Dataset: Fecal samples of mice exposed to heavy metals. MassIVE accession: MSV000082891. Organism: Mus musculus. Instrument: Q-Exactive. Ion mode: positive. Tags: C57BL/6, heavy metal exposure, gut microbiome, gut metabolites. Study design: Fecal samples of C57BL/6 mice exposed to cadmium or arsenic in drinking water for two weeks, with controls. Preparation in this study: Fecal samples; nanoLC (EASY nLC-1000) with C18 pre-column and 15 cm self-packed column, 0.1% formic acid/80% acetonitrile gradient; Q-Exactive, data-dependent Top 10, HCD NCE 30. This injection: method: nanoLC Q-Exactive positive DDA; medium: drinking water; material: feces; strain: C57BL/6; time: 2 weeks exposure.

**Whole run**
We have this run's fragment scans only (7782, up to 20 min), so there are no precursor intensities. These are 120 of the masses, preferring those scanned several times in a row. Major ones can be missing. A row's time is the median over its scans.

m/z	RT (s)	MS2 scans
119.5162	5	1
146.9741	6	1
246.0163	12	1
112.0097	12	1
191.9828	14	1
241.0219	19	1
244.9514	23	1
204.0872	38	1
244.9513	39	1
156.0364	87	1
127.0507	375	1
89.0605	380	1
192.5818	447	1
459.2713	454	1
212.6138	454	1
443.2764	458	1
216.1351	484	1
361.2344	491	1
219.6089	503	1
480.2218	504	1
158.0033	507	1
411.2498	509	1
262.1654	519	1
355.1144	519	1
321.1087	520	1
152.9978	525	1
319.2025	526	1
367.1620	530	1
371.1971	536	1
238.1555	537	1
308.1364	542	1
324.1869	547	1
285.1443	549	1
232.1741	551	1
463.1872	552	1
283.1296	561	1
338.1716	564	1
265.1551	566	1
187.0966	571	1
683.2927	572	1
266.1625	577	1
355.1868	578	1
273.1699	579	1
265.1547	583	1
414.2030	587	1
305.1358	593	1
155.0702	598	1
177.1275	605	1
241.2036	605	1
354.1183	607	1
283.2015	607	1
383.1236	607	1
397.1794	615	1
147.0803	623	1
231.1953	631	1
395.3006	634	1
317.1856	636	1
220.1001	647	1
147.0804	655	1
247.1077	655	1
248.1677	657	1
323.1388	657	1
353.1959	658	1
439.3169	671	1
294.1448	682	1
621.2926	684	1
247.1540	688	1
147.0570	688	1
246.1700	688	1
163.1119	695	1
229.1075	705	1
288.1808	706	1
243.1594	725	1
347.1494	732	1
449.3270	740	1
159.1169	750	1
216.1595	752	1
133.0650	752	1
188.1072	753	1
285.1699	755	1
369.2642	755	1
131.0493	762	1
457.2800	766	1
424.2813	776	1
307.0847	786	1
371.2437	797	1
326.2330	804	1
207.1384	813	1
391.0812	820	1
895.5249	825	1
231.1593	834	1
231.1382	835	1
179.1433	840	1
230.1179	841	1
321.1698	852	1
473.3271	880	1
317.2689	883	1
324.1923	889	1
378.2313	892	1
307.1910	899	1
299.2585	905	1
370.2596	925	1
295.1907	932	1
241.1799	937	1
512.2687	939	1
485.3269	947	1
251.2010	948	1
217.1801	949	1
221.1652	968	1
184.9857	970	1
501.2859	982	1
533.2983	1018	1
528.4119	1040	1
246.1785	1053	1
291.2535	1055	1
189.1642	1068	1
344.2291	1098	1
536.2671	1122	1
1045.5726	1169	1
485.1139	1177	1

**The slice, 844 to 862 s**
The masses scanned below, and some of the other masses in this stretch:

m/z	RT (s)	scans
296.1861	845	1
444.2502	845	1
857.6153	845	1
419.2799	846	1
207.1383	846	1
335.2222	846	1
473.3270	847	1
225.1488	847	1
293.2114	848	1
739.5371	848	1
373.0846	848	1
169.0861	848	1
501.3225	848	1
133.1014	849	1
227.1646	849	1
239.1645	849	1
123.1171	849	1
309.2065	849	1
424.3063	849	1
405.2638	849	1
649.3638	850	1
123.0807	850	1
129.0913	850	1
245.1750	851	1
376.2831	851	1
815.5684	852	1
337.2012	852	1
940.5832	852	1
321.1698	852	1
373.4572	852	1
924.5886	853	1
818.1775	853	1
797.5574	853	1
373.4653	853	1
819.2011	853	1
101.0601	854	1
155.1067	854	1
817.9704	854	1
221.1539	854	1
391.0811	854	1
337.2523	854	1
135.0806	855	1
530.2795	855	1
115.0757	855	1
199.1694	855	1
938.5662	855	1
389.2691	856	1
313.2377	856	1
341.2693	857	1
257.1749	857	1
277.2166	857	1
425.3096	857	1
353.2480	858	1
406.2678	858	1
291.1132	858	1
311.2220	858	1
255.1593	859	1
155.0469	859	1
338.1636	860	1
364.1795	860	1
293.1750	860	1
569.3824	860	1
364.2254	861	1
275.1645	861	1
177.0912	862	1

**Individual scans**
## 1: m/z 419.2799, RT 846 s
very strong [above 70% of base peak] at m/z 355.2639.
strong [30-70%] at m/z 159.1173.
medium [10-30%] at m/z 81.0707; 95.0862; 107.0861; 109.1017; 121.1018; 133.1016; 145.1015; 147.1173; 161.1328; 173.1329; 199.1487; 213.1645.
The ion is C25H39O5+. Estimated probability 1.00. Class: Steroids and steroid derivatives.
Annotated peaks: m/z 81.0707 C6H9+ | m/z 95.0862 C7H11+ | m/z 107.0861 C8H11+ | m/z 109.1017 C8H13+ | m/z 121.1018 C9H13+ | m/z 133.1016 C10H13+ | m/z 145.1015 C11H13+ | m/z 147.1173 C11H15+ | m/z 159.1173 C12H15+ | m/z 161.1328 C12H17+ | m/z 173.1329 C13H17+ | m/z 199.1487 C15H19+ | m/z 213.1645 C16H21+ | m/z 355.2639 C24H35O2+ (loss of CH2O2 + H2O)

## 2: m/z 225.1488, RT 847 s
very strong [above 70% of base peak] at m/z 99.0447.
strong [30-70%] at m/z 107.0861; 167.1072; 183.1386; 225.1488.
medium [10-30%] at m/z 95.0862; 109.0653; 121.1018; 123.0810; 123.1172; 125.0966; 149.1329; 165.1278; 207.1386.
The ion is C13H21O3+. Estimated probability 1.00.
Annotated peaks: m/z 95.0862 C7H11+ | m/z 99.0447 C5H7O2+ | m/z 107.0861 C8H11+ | m/z 109.0653 C7H9O+ | m/z 121.1018 C9H13+ | m/z 123.0810 C8H11O+ | m/z 123.1172 C9H15+ | m/z 125.0966 C8H13O+ | m/z 149.1329 C11H17+ (loss of C2H4O3) | m/z 165.1278 C11H17O+ (loss of C2H4O2) | m/z 167.1072 C10H15O2+ (loss of C3H6O) | m/z 183.1386 C11H19O2+ (loss of C2H2O) | m/z 207.1386 C13H19O2+ (loss of H2O) | m/z 225.1488 C13H21O3+ precursor

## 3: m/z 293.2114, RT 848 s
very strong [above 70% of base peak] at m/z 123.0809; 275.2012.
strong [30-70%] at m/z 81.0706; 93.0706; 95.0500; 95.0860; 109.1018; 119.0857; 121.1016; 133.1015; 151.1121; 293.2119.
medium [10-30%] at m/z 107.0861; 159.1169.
The ion is C18H29O3+. Estimated probability 1.00.
Annotated peaks: m/z 81.0706 C6H9+ | m/z 93.0706 C7H9+ | m/z 95.0500 C6H7O+ | m/z 95.0860 C7H11+ | m/z 107.0861 C8H11+ | m/z 109.1018 C8H13+ | m/z 119.0857 C9H11+ | m/z 121.1016 C9H13+ | m/z 123.0809 C8H11O+ | m/z 133.1015 C10H13+ | m/z 151.1121 C10H15O+ | m/z 159.1169 C12H15+ | m/z 275.2012 C18H27O2+ (loss of H2O) | m/z 293.2119 C18H29O3+ precursor

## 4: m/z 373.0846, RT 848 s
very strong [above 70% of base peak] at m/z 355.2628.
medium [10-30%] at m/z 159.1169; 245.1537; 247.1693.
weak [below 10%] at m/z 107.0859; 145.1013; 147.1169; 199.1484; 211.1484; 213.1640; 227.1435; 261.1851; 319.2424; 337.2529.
Fragments with one fitting formula: 159.1169 C12H15+, 147.1169 C11H15+, 145.1013 C11H13+, 107.0859 C8H11+. No formula scored well. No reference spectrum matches.

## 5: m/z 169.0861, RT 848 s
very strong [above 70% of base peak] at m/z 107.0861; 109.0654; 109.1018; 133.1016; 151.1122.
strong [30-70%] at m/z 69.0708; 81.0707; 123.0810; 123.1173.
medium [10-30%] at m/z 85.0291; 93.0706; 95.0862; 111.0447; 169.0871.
Likely formula C9H12O3 ([M+H]+, ion C9H13O3+). Estimated probability 0.91.
Annotated peaks: m/z 69.0708 C5H9+ | m/z 81.0707 C6H9+ (loss of C3H4O3) | m/z 85.0291 C4H5O2+ (loss of C5H8O) | m/z 93.0706 C7H9+ (loss of C2H4O3) | m/z 95.0862 C7H11+ (loss of C2H2O3) | m/z 107.0861 C8H11+ (loss of CH2O3) | m/z 109.0654 C7H9O+ (loss of C2H4O2) | m/z 111.0447 C6H7O2+ (loss of C3H6O) | m/z 123.0810 C8H11O+ (loss of CH2O2) | m/z 169.0871 C9H13O3+ precursor

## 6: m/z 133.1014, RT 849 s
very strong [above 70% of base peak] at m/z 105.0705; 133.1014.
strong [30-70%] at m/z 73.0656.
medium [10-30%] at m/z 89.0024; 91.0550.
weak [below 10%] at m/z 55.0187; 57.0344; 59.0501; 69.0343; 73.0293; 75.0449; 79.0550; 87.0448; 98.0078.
The ion is C10H13+. Estimated probability 1.00.
Annotated peaks: m/z 91.0550 C7H7+ (loss of C3H6) | m/z 105.0705 C8H9+ (loss of C2H4) | m/z 133.1014 C10H13+ precursor

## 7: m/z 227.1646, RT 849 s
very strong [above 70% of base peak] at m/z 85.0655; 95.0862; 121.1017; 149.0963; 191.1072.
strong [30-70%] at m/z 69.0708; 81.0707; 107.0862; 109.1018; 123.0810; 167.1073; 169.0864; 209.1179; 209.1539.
The ion is C13H23O3+. Estimated probability 1.00.
Annotated peaks: m/z 69.0708 C5H9+ | m/z 81.0707 C6H9+ | m/z 85.0655 C5H9O+ | m/z 95.0862 C7H11+ | m/z 107.0862 C8H11+ | m/z 109.1018 C8H13+ | m/z 121.1017 C9H13+ | m/z 123.0810 C8H11O+ | m/z 149.0963 C10H13O+ | m/z 167.1073 C10H15O2+ (loss of C3H8O) | m/z 169.0864 C9H13O3+ (loss of C4H10) | m/z 209.1539 C13H21O2+ (loss of H2O)

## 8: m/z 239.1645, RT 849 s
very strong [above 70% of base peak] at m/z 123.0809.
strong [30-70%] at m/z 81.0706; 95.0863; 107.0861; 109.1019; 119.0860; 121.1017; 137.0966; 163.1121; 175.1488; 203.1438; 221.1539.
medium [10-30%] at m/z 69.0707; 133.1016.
The ion is C14H23O3+. Estimated probability 1.00.
Annotated peaks: m/z 69.0707 C5H9+ | m/z 81.0706 C6H9+ | m/z 95.0863 C7H11+ | m/z 107.0861 C8H11+ | m/z 109.1019 C8H13+ | m/z 119.0860 C9H11+ | m/z 121.1017 C9H13+ | m/z 123.0809 C8H11O+ | m/z 133.1016 C10H13+ | m/z 137.0966 C9H13O+ | m/z 163.1121 C11H15O+ (loss of C3H8O2) | m/z 175.1488 C13H19+ (loss of CH2O2 + H2O) | m/z 203.1438 C14H19O+ (loss of 2 H2O) | m/z 221.1539 C14H21O2+ (loss of H2O)

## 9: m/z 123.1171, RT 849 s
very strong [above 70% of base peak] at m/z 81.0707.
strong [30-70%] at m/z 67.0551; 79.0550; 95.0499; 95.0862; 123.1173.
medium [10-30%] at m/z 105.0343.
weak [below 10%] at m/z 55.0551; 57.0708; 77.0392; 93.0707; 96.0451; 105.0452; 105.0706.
The ion is C9H15+. Estimated probability 0.98.
Annotated peaks: m/z 57.0708 C4H9+ (loss of C5H6) | m/z 67.0551 C5H7+ (loss of C4H8) | m/z 79.0550 C6H7+ (loss of C3H8) | m/z 81.0707 C6H9+ (loss of C3H6) | m/z 95.0862 C7H11+ (loss of C2H4) | m/z 123.1173 C9H15+ precursor

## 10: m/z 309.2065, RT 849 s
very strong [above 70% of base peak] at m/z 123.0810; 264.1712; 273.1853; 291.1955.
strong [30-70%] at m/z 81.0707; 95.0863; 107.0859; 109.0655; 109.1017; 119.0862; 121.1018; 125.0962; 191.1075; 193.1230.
The ion is C18H29O4+. Estimated probability 1.00.
Annotated peaks: m/z 81.0707 C6H9+ | m/z 95.0863 C7H11+ | m/z 107.0859 C8H11+ | m/z 109.0655 C7H9O+ | m/z 109.1017 C8H13+ | m/z 119.0862 C9H11+ | m/z 121.1018 C9H13+ | m/z 123.0810 C8H11O+ | m/z 125.0962 C8H13O+ | m/z 191.1075 C12H15O2+ | m/z 193.1230 C12H17O2+ | m/z 273.1853 C18H25O2+ (loss of 2 H2O) | m/z 291.1955 C18H27O3+ (loss of H2O)

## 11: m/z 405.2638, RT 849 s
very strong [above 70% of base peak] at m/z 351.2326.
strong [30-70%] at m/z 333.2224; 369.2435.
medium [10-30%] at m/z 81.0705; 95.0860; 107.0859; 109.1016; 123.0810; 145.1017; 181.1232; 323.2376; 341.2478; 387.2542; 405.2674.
Likely formula C24H36O5 ([M+H]+, ion C24H37O5+). Estimated probability 0.83. Class: Steroids and steroid derivatives.
Structure candidates for C24H36O5 [M+H]+, most likely first: 12alpha-hydroxy-3,7-diketocholanic acid, CC(CCC(=O)O)C1CCC2C3C(=O)CC4CC(=O)CCC4(C)C3CC(O)C12C: 0.15 | 3alpha,12alpha-Dihydroxy-6-oxo-5beta-chol-7-en-24-oic Acid, CC(CCC(=O)O)C1CCC2C3=CC(=O)C4CC(O)CCC4(C)C3CC(O)C21C: 0.09 | 6,7-diketolithocholic acid, CC(CCC(=O)O)C1CCC2C3C(=O)C(=O)C4CC(O)CCC4(C)C3CCC12C: 0.04 | 3alpha-Hydroxy-1,7-dioxo-5beta-cholan-24-oic Acid, CC(CCC(=O)O)C1CCC2C3C(=O)CC4CC(O)CC(=O)C4(C)C3CCC12C: 0.04 | 2beta,3beta-Dihydroxy-6-oxo-5alpha-chol-7-en-24-oic acid, CC(CCC(=O)O)C1CCC2C3=CC(=O)C4CC(O)C(O)CC4(C)C3CCC21C: 0.03 | something else: 0.65
Annotated peaks: m/z 81.0705 C6H9+ | m/z 95.0860 C7H11+ | m/z 107.0859 C8H11+ | m/z 109.1016 C8H13+ | m/z 123.0810 C8H11O+ | m/z 145.1017 C11H13+ | m/z 181.1232 C11H17O2+ | m/z 323.2376 C23H31O+ | m/z 333.2224 C24H29O+ | m/z 341.2478 C23H33O2+ (loss of CH2O2 + H2O) | m/z 351.2326 C24H31O2+ (loss of 3 H2O) | m/z 369.2435 C24H33O3+ (loss of 2 H2O) | m/z 387.2542 C24H35O4+ (loss of H2O) | m/z 405.2674 C24H37O5+ precursor

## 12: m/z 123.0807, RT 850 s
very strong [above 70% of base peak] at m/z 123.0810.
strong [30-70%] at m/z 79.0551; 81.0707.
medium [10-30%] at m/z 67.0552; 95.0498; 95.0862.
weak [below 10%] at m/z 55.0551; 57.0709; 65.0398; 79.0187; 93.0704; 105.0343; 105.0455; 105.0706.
The ion is C8H11O+. Estimated probability 1.00.
Annotated peaks: m/z 55.0551 C4H7+ (loss of C4H4O) | m/z 67.0552 C5H7+ (loss of C3H4O) | m/z 79.0551 C6H7+ (loss of C2H4O) | m/z 81.0707 C6H9+ (loss of C2H2O) | m/z 95.0498 C6H7O+ (loss of C2H4) | m/z 95.0862 C7H11+ (loss of CO) | m/z 123.0810 C8H11O+ precursor

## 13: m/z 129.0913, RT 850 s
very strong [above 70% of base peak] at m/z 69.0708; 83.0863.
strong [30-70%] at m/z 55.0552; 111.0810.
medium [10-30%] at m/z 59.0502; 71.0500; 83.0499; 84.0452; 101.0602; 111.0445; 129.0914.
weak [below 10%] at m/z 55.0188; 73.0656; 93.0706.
Likely formula C7H12O2 ([M+H]+, ion C7H13O2+). Estimated probability 0.90.
Annotated peaks: m/z 55.0188 C3H3O+ (loss of C4H10O) | m/z 55.0552 C4H7+ (loss of C3H6O2) | m/z 59.0502 C3H7O+ (loss of C4H6O) | m/z 69.0708 C5H9+ (loss of C2H4O2) | m/z 71.0500 C4H7O+ (loss of C3H6O) | m/z 73.0656 C4H9O+ (loss of C3H4O) | m/z 83.0499 C5H7O+ (loss of C2H6O) | m/z 83.0863 C6H11+ (loss of CH2O2) | m/z 93.0706 C7H9+ (loss of 2 H2O) | m/z 101.0602 C5H9O2+ (loss of C2H4) | m/z 111.0810 C7H11O+ (loss of H2O) | m/z 129.0914 C7H13O2+ precursor

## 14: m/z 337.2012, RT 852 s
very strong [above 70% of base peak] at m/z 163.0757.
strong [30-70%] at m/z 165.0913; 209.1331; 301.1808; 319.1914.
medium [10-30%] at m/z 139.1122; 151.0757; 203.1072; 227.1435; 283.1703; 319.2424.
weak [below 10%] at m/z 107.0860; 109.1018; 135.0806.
The ion is C19H29O5+. Estimated probability 1.00.
Annotated peaks: m/z 107.0860 C8H11+ | m/z 109.1018 C8H13+ | m/z 135.0806 C9H11O+ | m/z 139.1122 C9H15O+ | m/z 151.0757 C9H11O2+ | m/z 163.0757 C10H11O2+ | m/z 165.0913 C10H13O2+ | m/z 203.1072 C13H15O2+ | m/z 209.1331 C16H17+ | m/z 227.1435 C16H19O+ | m/z 283.1703 C19H23O2+ (loss of 3 H2O) | m/z 301.1808 C19H25O3+ (loss of 2 H2O) | m/z 319.1914 C19H27O4+ (loss of H2O)

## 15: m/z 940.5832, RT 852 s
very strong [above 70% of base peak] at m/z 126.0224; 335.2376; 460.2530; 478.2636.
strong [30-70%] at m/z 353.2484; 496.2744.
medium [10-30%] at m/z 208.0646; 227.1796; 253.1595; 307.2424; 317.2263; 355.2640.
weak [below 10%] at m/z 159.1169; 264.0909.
Fragments with one fitting formula: 159.1169 C12H15+. No formula scored well. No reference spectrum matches.

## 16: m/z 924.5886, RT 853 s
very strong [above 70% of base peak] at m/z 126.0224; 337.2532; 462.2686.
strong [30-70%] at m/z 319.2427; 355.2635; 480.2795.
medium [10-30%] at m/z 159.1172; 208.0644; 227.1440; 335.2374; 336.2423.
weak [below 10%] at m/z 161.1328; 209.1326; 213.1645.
Fragments with one fitting formula: 161.1328 C12H17+, 159.1172 C12H15+. No formula scored well. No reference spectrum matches.

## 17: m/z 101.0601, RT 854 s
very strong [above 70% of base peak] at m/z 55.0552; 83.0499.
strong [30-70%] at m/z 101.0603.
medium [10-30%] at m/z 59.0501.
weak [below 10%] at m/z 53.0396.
The ion is C5H9O2+. Estimated probability 1.00. Class: Lactones. May be an in-source fragment.
Annotated peaks: m/z 55.0552 C4H7+ (loss of CH2O2) | m/z 59.0501 C3H7O+ (loss of C2H2O) | m/z 83.0499 C5H7O+ (loss of H2O) | m/z 101.0603 C5H9O2+ precursor

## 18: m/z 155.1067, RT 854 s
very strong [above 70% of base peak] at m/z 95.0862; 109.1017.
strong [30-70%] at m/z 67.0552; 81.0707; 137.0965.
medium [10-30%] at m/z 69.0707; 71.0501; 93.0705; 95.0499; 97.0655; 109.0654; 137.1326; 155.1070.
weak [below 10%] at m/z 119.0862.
Likely formula C9H14O2 ([M+H]+, ion C9H15O2+). Estimated probability 0.82.
Structure candidates for C9H14O2 [M+H]+, most likely first: 5-pent-1-enyloxolan-2-one, CCCC=CC1CCC(=O)O1: 0.21 | something else: 0.79
Annotated peaks: m/z 67.0552 C5H7+ (loss of C4H8O2) | m/z 69.0707 C5H9+ (loss of C4H6O2) | m/z 71.0501 C4H7O+ (loss of C5H8O) | m/z 81.0707 C6H9+ (loss of C3H6O2) | m/z 93.0705 C7H9+ (loss of C2H6O2) | m/z 95.0499 C6H7O+ (loss of C3H8O) | m/z 95.0862 C7H11+ (loss of C2H4O2) | m/z 97.0655 C6H9O+ (loss of C3H6O) | m/z 109.0654 C7H9O+ (loss of C2H6O) | m/z 109.1017 C8H13+ (loss of CH2O2) | m/z 119.0862 C9H11+ (loss of 2 H2O) | m/z 137.0965 C9H13O+ (loss of H2O) | m/z 155.1070 C9H15O2+ precursor

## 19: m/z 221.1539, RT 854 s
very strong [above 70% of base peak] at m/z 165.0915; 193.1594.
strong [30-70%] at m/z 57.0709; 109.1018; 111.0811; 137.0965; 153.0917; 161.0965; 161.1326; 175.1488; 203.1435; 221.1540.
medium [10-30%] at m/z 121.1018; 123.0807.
The ion is C14H21O2+. Estimated probability 1.00.
Annotated peaks: m/z 57.0709 C4H9+ | m/z 109.1018 C8H13+ | m/z 111.0811 C7H11O+ | m/z 121.1018 C9H13+ | m/z 123.0807 C8H11O+ (loss of C6H10O) | m/z 137.0965 C9H13O+ (loss of C5H8O) | m/z 153.0917 C9H13O2+ (loss of C5H8) | m/z 161.0965 C11H13O+ (loss of C3H8O) | m/z 161.1326 C12H17+ (loss of C2H4O2) | m/z 165.0915 C10H13O2+ (loss of C4H8) | m/z 175.1488 C13H19+ (loss of CH2O2) | m/z 193.1594 C13H21O+ (loss of CO) | m/z 203.1435 C14H19O+ (loss of H2O) | m/z 221.1540 C14H21O2+ precursor

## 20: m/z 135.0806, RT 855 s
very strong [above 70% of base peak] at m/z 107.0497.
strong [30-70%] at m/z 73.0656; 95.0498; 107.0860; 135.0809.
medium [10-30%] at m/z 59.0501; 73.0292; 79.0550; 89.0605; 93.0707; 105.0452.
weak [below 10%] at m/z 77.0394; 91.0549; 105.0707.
The ion is C9H11O+. Estimated probability 1.00.
Annotated peaks: m/z 59.0501 C3H7O+ (loss of C6H4) | m/z 79.0550 C6H7+ (loss of C3H4O) | m/z 91.0549 C7H7+ (loss of C2H4O) | m/z 93.0707 C7H9+ (loss of C2H2O) | m/z 95.0498 C6H7O+ (loss of C3H4) | m/z 107.0497 C7H7O+ (loss of C2H4) | m/z 107.0860 C8H11+ (loss of CO) | m/z 135.0809 C9H11O+ precursor

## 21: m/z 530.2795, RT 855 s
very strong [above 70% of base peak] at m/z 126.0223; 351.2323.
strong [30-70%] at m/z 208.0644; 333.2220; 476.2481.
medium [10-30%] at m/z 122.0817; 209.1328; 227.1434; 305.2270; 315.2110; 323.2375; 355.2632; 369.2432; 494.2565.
Likely formula C26H43NO8S ([M+H]+, ion C26H44NO8S+). Estimated probability 0.96. Class: Steroids and steroid derivatives.
Structure candidates for C26H43NO8S [M+H]+, most likely first: CC(C=CC(=O)NCCS(=O)(=O)O)C1CCC2C3C(O)C(O)C4CC(O)CCC4(C)C3CC(O)C12C: 0.27 | CC(C=CC(=O)NCCS(=O)(=O)O)C1CCC2C3C(O)C(O)C4CC(O)C(O)CC4(C)C3CCC12C (in silico): 0.03 | something else: 0.70
Annotated peaks: m/z 122.0817 C4H12NO3+ | m/z 126.0223 C2H8NO3S+ | m/z 208.0644 C7H14NO4S+ | m/z 209.1328 C16H17+ | m/z 227.1434 C16H19O+ | m/z 305.2270 C23H29+ | m/z 315.2110 C24H27+ | m/z 323.2375 C23H31O+ | m/z 333.2220 C24H29O+ | m/z 351.2323 C24H31O2+ | m/z 355.2632 C24H35O2+ | m/z 369.2432 C24H33O3+ | m/z 476.2481 C26H38NO5S+ (loss of 3 H2O)

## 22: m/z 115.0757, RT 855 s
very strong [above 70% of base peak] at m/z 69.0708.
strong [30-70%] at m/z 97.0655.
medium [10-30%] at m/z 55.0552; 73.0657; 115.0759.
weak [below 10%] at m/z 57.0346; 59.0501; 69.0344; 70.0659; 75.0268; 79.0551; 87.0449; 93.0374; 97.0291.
The ion is C6H11O2+. Estimated probability 1.00. Class: Lactones.
Annotated peaks: m/z 55.0552 C4H7+ (loss of C2H4O2) | m/z 57.0346 C3H5O+ (loss of C3H6O) | m/z 59.0501 C3H7O+ (loss of C3H4O) | m/z 69.0708 C5H9+ (loss of CH2O2) | m/z 73.0657 C4H9O+ (loss of C2H2O) | m/z 97.0655 C6H9O+ (loss of H2O) | m/z 115.0759 C6H11O2+ precursor

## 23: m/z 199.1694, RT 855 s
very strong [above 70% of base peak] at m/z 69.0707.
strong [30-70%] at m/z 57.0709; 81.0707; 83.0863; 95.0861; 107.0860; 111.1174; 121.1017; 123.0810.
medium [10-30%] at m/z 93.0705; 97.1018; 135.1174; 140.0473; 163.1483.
Likely formula C12H22O2 ([M+H]+, ion C12H23O2+). Estimated probability 0.99.
Annotated peaks: m/z 57.0709 C4H9+ | m/z 69.0707 C5H9+ | m/z 81.0707 C6H9+ | m/z 83.0863 C6H11+ | m/z 93.0705 C7H9+ | m/z 95.0861 C7H11+ | m/z 97.1018 C7H13+ | m/z 107.0860 C8H11+ | m/z 111.1174 C8H15+ (loss of C4H8O2) | m/z 121.1017 C9H13+ | m/z 135.1174 C10H15+ | m/z 163.1483 C12H19+ (loss of 2 H2O)

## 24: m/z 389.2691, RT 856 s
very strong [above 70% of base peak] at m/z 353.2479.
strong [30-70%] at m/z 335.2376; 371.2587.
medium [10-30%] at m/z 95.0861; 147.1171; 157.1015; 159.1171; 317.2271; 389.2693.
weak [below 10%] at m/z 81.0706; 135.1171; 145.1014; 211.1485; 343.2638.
The ion is C24H37O4+. Estimated probability 1.00. Class: Steroids and steroid derivatives.
Annotated peaks: m/z 81.0706 C6H9+ | m/z 95.0861 C7H11+ | m/z 135.1171 C10H15+ | m/z 145.1014 C11H13+ | m/z 147.1171 C11H15+ | m/z 157.1015 C12H13+ | m/z 159.1171 C12H15+ | m/z 211.1485 C16H19+ | m/z 317.2271 C24H29+ | m/z 335.2376 C24H31O+ (loss of 3 H2O) | m/z 343.2638 C23H35O2+ (loss of CH2O2) | m/z 353.2479 C24H33O2+ (loss of 2 H2O) | m/z 371.2587 C24H35O3+ (loss of H2O) | m/z 389.2693 C24H37O4+ precursor

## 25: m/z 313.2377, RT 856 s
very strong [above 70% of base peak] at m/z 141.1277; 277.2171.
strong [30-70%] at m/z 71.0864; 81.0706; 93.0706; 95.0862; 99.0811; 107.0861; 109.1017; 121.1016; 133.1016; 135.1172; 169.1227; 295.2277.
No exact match. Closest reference: FA 18:2;O3 ([M+H-H2O]+ 311.2217), shifted by +2.0157 (+H2). (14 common, 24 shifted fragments) That gives C18H33O4+. Likely change: two more hydrogens (a reduced form). Treat the relationship as a lead only.
Annotated peaks: m/z 71.0864 C5H11+ | m/z 81.0706 C6H9+ | m/z 93.0706 C7H9+ | m/z 95.0862 C7H11+ | m/z 99.0811 C6H11O+ | m/z 107.0861 C8H11+ | m/z 109.1017 C8H13+ | m/z 121.1016 C9H13+ | m/z 133.1016 C10H13+ | m/z 135.1172 C10H15+ | m/z 277.2171 C18H29O2+ (loss of 2 H2O) | m/z 295.2277 C18H31O3+ (loss of H2O)

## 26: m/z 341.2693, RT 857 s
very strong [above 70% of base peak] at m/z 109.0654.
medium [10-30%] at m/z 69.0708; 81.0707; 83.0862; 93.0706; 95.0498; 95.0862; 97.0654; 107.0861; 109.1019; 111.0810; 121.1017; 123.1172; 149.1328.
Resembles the [M+H]+ spectrum of methyl (2E,4E,8E)-7,13-dihydroxy-4,8,12-trimethyltetradeca-2,4,8-trienoate (COC(=O)C=CC(C)=CCC(O)C(C)=CCCC(C)C(C)O, m/z 311.2217); the precursor differs by +C2H6. 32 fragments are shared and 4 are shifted. That gives C20H36O4 ([M+H]+). The formula is firmer than the structure.
Annotated peaks: m/z 69.0708 C5H9+ | m/z 81.0707 C6H9+ | m/z 83.0862 C6H11+ | m/z 93.0706 C7H9+ | m/z 95.0498 C6H7O+ | m/z 95.0862 C7H11+ | m/z 97.0654 C6H9O+ | m/z 107.0861 C8H11+ | m/z 109.0654 C7H9O+ | m/z 109.1019 C8H13+ | m/z 111.0810 C7H11O+ | m/z 121.1017 C9H13+ | m/z 123.1172 C9H15+ | m/z 149.1328 C11H17+

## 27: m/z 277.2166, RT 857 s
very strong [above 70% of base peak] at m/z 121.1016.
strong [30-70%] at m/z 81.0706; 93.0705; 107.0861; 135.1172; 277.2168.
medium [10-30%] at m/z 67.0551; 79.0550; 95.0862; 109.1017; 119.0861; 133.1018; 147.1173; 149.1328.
The ion is C18H29O2+. Estimated probability 1.00.
Annotated peaks: m/z 67.0551 C5H7+ | m/z 79.0550 C6H7+ | m/z 81.0706 C6H9+ | m/z 93.0705 C7H9+ | m/z 95.0862 C7H11+ | m/z 107.0861 C8H11+ | m/z 109.1017 C8H13+ | m/z 119.0861 C9H11+ | m/z 121.1016 C9H13+ | m/z 133.1018 C10H13+ | m/z 135.1172 C10H15+ | m/z 147.1173 C11H15+ | m/z 149.1328 C11H17+ | m/z 277.2168 C18H29O2+ precursor

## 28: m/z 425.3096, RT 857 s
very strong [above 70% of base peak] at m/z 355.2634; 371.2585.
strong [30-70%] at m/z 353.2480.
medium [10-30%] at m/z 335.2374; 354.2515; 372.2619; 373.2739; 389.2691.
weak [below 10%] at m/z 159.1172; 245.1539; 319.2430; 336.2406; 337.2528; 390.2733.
[M+NH4]+ of C24H38O5; a weak lead is CC(CCC(=O)O)C1CCC2C3C(=O)C(O)C4CC(O)CCC4(C)C3CCC12C or something close to it. Estimated probability 0.69. Class: Steroids and steroid derivatives. What was isolated is the M+1 isotope of that ion.

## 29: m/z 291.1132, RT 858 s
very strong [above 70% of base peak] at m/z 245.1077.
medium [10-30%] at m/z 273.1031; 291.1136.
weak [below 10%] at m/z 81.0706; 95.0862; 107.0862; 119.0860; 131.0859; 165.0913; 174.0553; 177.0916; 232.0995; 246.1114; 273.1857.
Likely formula C18H14N2O2 ([M+H]+, ion C18H15N2O2+). Estimated probability 0.98.
Annotated peaks: m/z 245.1077 C17H13N2+ (loss of CH2O2) | m/z 273.1031 C18H13N2O+ (loss of H2O) | m/z 291.1136 C18H15N2O2+ precursor

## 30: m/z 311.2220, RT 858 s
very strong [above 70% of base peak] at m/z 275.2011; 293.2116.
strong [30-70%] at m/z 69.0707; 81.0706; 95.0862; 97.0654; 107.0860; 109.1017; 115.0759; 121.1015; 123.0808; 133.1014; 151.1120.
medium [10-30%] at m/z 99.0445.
The ion is C18H31O4+. Estimated probability 1.00. Class: Fatty Acyls.
Annotated peaks: m/z 69.0707 C5H9+ | m/z 81.0706 C6H9+ | m/z 95.0862 C7H11+ | m/z 97.0654 C6H9O+ | m/z 99.0445 C5H7O2+ | m/z 107.0860 C8H11+ | m/z 109.1017 C8H13+ | m/z 115.0759 C6H11O2+ | m/z 121.1015 C9H13+ | m/z 123.0808 C8H11O+ | m/z 133.1014 C10H13+ | m/z 151.1120 C10H15O+ | m/z 275.2011 C18H27O2+ (loss of 2 H2O) | m/z 293.2116 C18H29O3+ (loss of H2O)

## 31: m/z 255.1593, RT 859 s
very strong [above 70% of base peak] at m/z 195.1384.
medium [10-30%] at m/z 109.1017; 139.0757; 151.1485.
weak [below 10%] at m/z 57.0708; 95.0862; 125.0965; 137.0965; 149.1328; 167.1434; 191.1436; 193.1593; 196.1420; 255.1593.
The ion is C14H23O4+. Estimated probability 0.99.
Annotated peaks: m/z 57.0708 C4H9+ | m/z 95.0862 C7H11+ | m/z 109.1017 C8H13+ | m/z 137.0965 C9H13O+ | m/z 139.0757 C8H11O2+ | m/z 149.1328 C11H17+ | m/z 151.1485 C11H19+ | m/z 167.1434 C11H19O+ (loss of C3H4O3) | m/z 191.1436 C13H19O+ (loss of CH2O2 + H2O) | m/z 193.1593 C13H21O+ (loss of CH2O3) | m/z 195.1384 C12H19O2+ (loss of C2H4O2) | m/z 255.1593 C14H23O4+ precursor

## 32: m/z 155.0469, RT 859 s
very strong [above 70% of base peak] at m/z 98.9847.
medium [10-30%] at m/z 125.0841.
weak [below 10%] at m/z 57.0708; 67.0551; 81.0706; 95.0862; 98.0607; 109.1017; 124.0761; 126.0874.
The ion is C9H8NaO+. Another ion of the same compound would help confirm this. Estimated probability 0.96.

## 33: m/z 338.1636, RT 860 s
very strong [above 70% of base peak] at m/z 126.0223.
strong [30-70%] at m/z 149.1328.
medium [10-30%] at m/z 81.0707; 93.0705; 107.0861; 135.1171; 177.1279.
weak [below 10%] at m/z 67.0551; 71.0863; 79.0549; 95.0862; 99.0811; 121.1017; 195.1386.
Likely formula C14H27NO6S ([M+H]+, ion C14H28NO6S+). Estimated probability 0.74.
Annotated peaks: m/z 67.0551 C5H7+ | m/z 71.0863 C5H11+ | m/z 79.0549 C6H7+ | m/z 81.0707 C6H9+ | m/z 93.0705 C7H9+ | m/z 95.0862 C7H11+ | m/z 99.0811 C6H11O+ | m/z 107.0861 C8H11+ | m/z 121.1017 C9H13+ | m/z 126.0223 C2H8NO3S+ | m/z 135.1171 C10H15+ | m/z 149.1328 C11H17+ | m/z 177.1279 C12H17O+ | m/z 195.1386 C12H19O2+

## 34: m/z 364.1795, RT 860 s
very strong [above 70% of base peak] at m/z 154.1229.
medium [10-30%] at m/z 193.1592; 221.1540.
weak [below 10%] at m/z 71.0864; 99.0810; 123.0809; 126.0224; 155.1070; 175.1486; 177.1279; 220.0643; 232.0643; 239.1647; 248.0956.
Candidate ion formulas, none certain: C16H30NO6S+, score 0.87. Top candidate: [M+H]+ of C16H29NO6S. Under C16H30NO6S+: assigned ions: 221.1540 C14H21O2+, 220.0643 C8H14NO4S+, 193.1592 C13H21O+, 154.1229 C9H16NO+, 126.0224 C2H8NO3S+, 99.0810 C6H11O+. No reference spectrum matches.

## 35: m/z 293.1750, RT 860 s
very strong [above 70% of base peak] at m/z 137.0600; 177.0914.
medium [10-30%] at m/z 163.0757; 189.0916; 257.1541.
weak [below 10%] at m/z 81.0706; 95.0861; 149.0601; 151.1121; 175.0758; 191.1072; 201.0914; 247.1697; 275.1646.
Likely formula C17H24O4 ([M+H]+, ion C17H25O4+). Estimated probability 0.95.
Structure candidates for C17H24O4 [M+H]+, most likely first: Cc1cc(O)cc2c1OC(C)(CCCC(C)C(=O)O)CC2: 0.22 | Cc1cc(O)cc2c1OC(C)(CCC=C(CO)CO)CC2: 0.09 | something else: 0.69
Annotated peaks: m/z 81.0706 C6H9+ | m/z 95.0861 C7H11+ | m/z 137.0600 C8H9O2+ | m/z 149.0601 C9H9O2+ | m/z 163.0757 C10H11O2+ | m/z 175.0758 C11H11O2+ | m/z 177.0914 C11H13O2+ | m/z 189.0916 C12H13O2+ | m/z 191.1072 C12H15O2+ | m/z 247.1697 C16H23O2+ (loss of CH2O2) | m/z 257.1541 C17H21O2+ (loss of 2 H2O)

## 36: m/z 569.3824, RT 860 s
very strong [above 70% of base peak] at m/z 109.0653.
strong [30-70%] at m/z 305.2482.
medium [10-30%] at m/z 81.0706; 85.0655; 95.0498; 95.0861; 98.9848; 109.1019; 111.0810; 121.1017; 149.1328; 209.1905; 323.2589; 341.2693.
Fragments with one fitting formula: 149.1328 C11H17+, 121.1017 C9H13+, 111.0810 C7H11O+, 109.1019 C8H13+, 109.0653 C7H9O+, 95.0861 C7H11+, 95.0498 C6H7O+, 85.0655 C5H9O+, 81.0706 C6H9+. Candidate ion formulas, none certain: C35H53O6+, score 0.17. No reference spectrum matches.

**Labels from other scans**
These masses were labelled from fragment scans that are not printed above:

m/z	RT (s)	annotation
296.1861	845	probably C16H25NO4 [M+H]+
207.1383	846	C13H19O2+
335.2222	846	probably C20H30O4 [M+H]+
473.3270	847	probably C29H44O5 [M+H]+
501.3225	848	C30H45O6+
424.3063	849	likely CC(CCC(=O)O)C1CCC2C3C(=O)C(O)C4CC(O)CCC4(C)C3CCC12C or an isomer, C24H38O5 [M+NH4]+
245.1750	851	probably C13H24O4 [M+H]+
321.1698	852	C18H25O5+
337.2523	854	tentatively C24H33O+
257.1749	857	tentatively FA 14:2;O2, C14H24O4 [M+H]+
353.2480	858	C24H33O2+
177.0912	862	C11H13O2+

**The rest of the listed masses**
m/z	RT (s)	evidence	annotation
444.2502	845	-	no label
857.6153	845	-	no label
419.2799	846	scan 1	C25H39O5+
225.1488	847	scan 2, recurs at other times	C13H21O3+ (perhaps background, or a peak's tail)
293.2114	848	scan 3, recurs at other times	C18H29O3+ (perhaps background, or a peak's tail)
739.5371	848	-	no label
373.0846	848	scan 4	no label
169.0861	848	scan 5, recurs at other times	probably C9H12O3 [M+H]+ (perhaps background, or a peak's tail)
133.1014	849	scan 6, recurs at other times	C10H13+ (perhaps background, or a peak's tail)
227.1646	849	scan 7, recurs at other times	C13H23O3+ (perhaps background, or a peak's tail)
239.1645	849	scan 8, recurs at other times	C14H23O3+ (perhaps background, or a peak's tail)
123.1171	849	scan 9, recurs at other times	C9H15+ (perhaps background, or a peak's tail)
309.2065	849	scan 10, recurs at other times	C18H29O4+ (perhaps background, or a peak's tail)
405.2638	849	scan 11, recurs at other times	probably C24H36O5 [M+H]+ (perhaps background, or a peak's tail)
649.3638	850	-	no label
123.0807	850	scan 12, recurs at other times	C8H11O+ (perhaps background, or a peak's tail)
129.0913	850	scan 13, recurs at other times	probably C7H12O2 [M+H]+ (perhaps background, or a peak's tail)
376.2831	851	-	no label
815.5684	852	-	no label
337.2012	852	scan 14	C19H29O5+
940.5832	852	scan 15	no label
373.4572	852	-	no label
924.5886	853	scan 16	no label
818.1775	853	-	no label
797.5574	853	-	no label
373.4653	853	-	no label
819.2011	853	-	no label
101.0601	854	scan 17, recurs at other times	C5H9O2+ (perhaps background, or a peak's tail)
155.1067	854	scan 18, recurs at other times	probably C9H14O2 [M+H]+ (perhaps background, or a peak's tail)
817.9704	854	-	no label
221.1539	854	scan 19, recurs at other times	C14H21O2+ (perhaps background, or a peak's tail)
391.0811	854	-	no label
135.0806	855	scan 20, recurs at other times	C9H11O+ (perhaps background, or a peak's tail)
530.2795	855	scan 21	probably C26H43NO8S [M+H]+
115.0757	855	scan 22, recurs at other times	C6H11O2+ (perhaps background, or a peak's tail)
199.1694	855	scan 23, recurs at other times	probably C12H22O2 [M+H]+ (perhaps background, or a peak's tail)
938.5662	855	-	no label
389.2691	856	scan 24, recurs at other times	C24H37O4+ (perhaps background, or a peak's tail)
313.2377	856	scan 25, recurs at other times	C18H33O4+ (perhaps background, or a peak's tail)
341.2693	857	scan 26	probably C20H36O4 [M+H]+
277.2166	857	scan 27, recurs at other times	C18H29O2+ (perhaps background, or a peak's tail)
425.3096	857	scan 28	perhaps an isotope peak of C24H42NO5+
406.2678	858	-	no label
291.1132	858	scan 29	probably C18H14N2O2 [M+H]+
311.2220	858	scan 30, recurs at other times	C18H31O4+ (perhaps background, or a peak's tail)
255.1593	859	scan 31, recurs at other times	C14H23O4+ (perhaps background, or a peak's tail)
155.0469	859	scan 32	probably C9H8NaO+
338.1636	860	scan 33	probably C14H27NO6S [M+H]+
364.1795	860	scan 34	no label
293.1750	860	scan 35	probably C17H24O4 [M+H]+
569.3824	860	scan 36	no label
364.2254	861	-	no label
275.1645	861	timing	probably [M+H-H2O]+ of the molecule that gives 293.1750 (C17H24O4)

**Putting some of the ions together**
- At 860 s, 2 masses probably come from one molecule, C17H24O4: 293.1750 [M+H]+ and 275.1645 [M+H-H2O]+.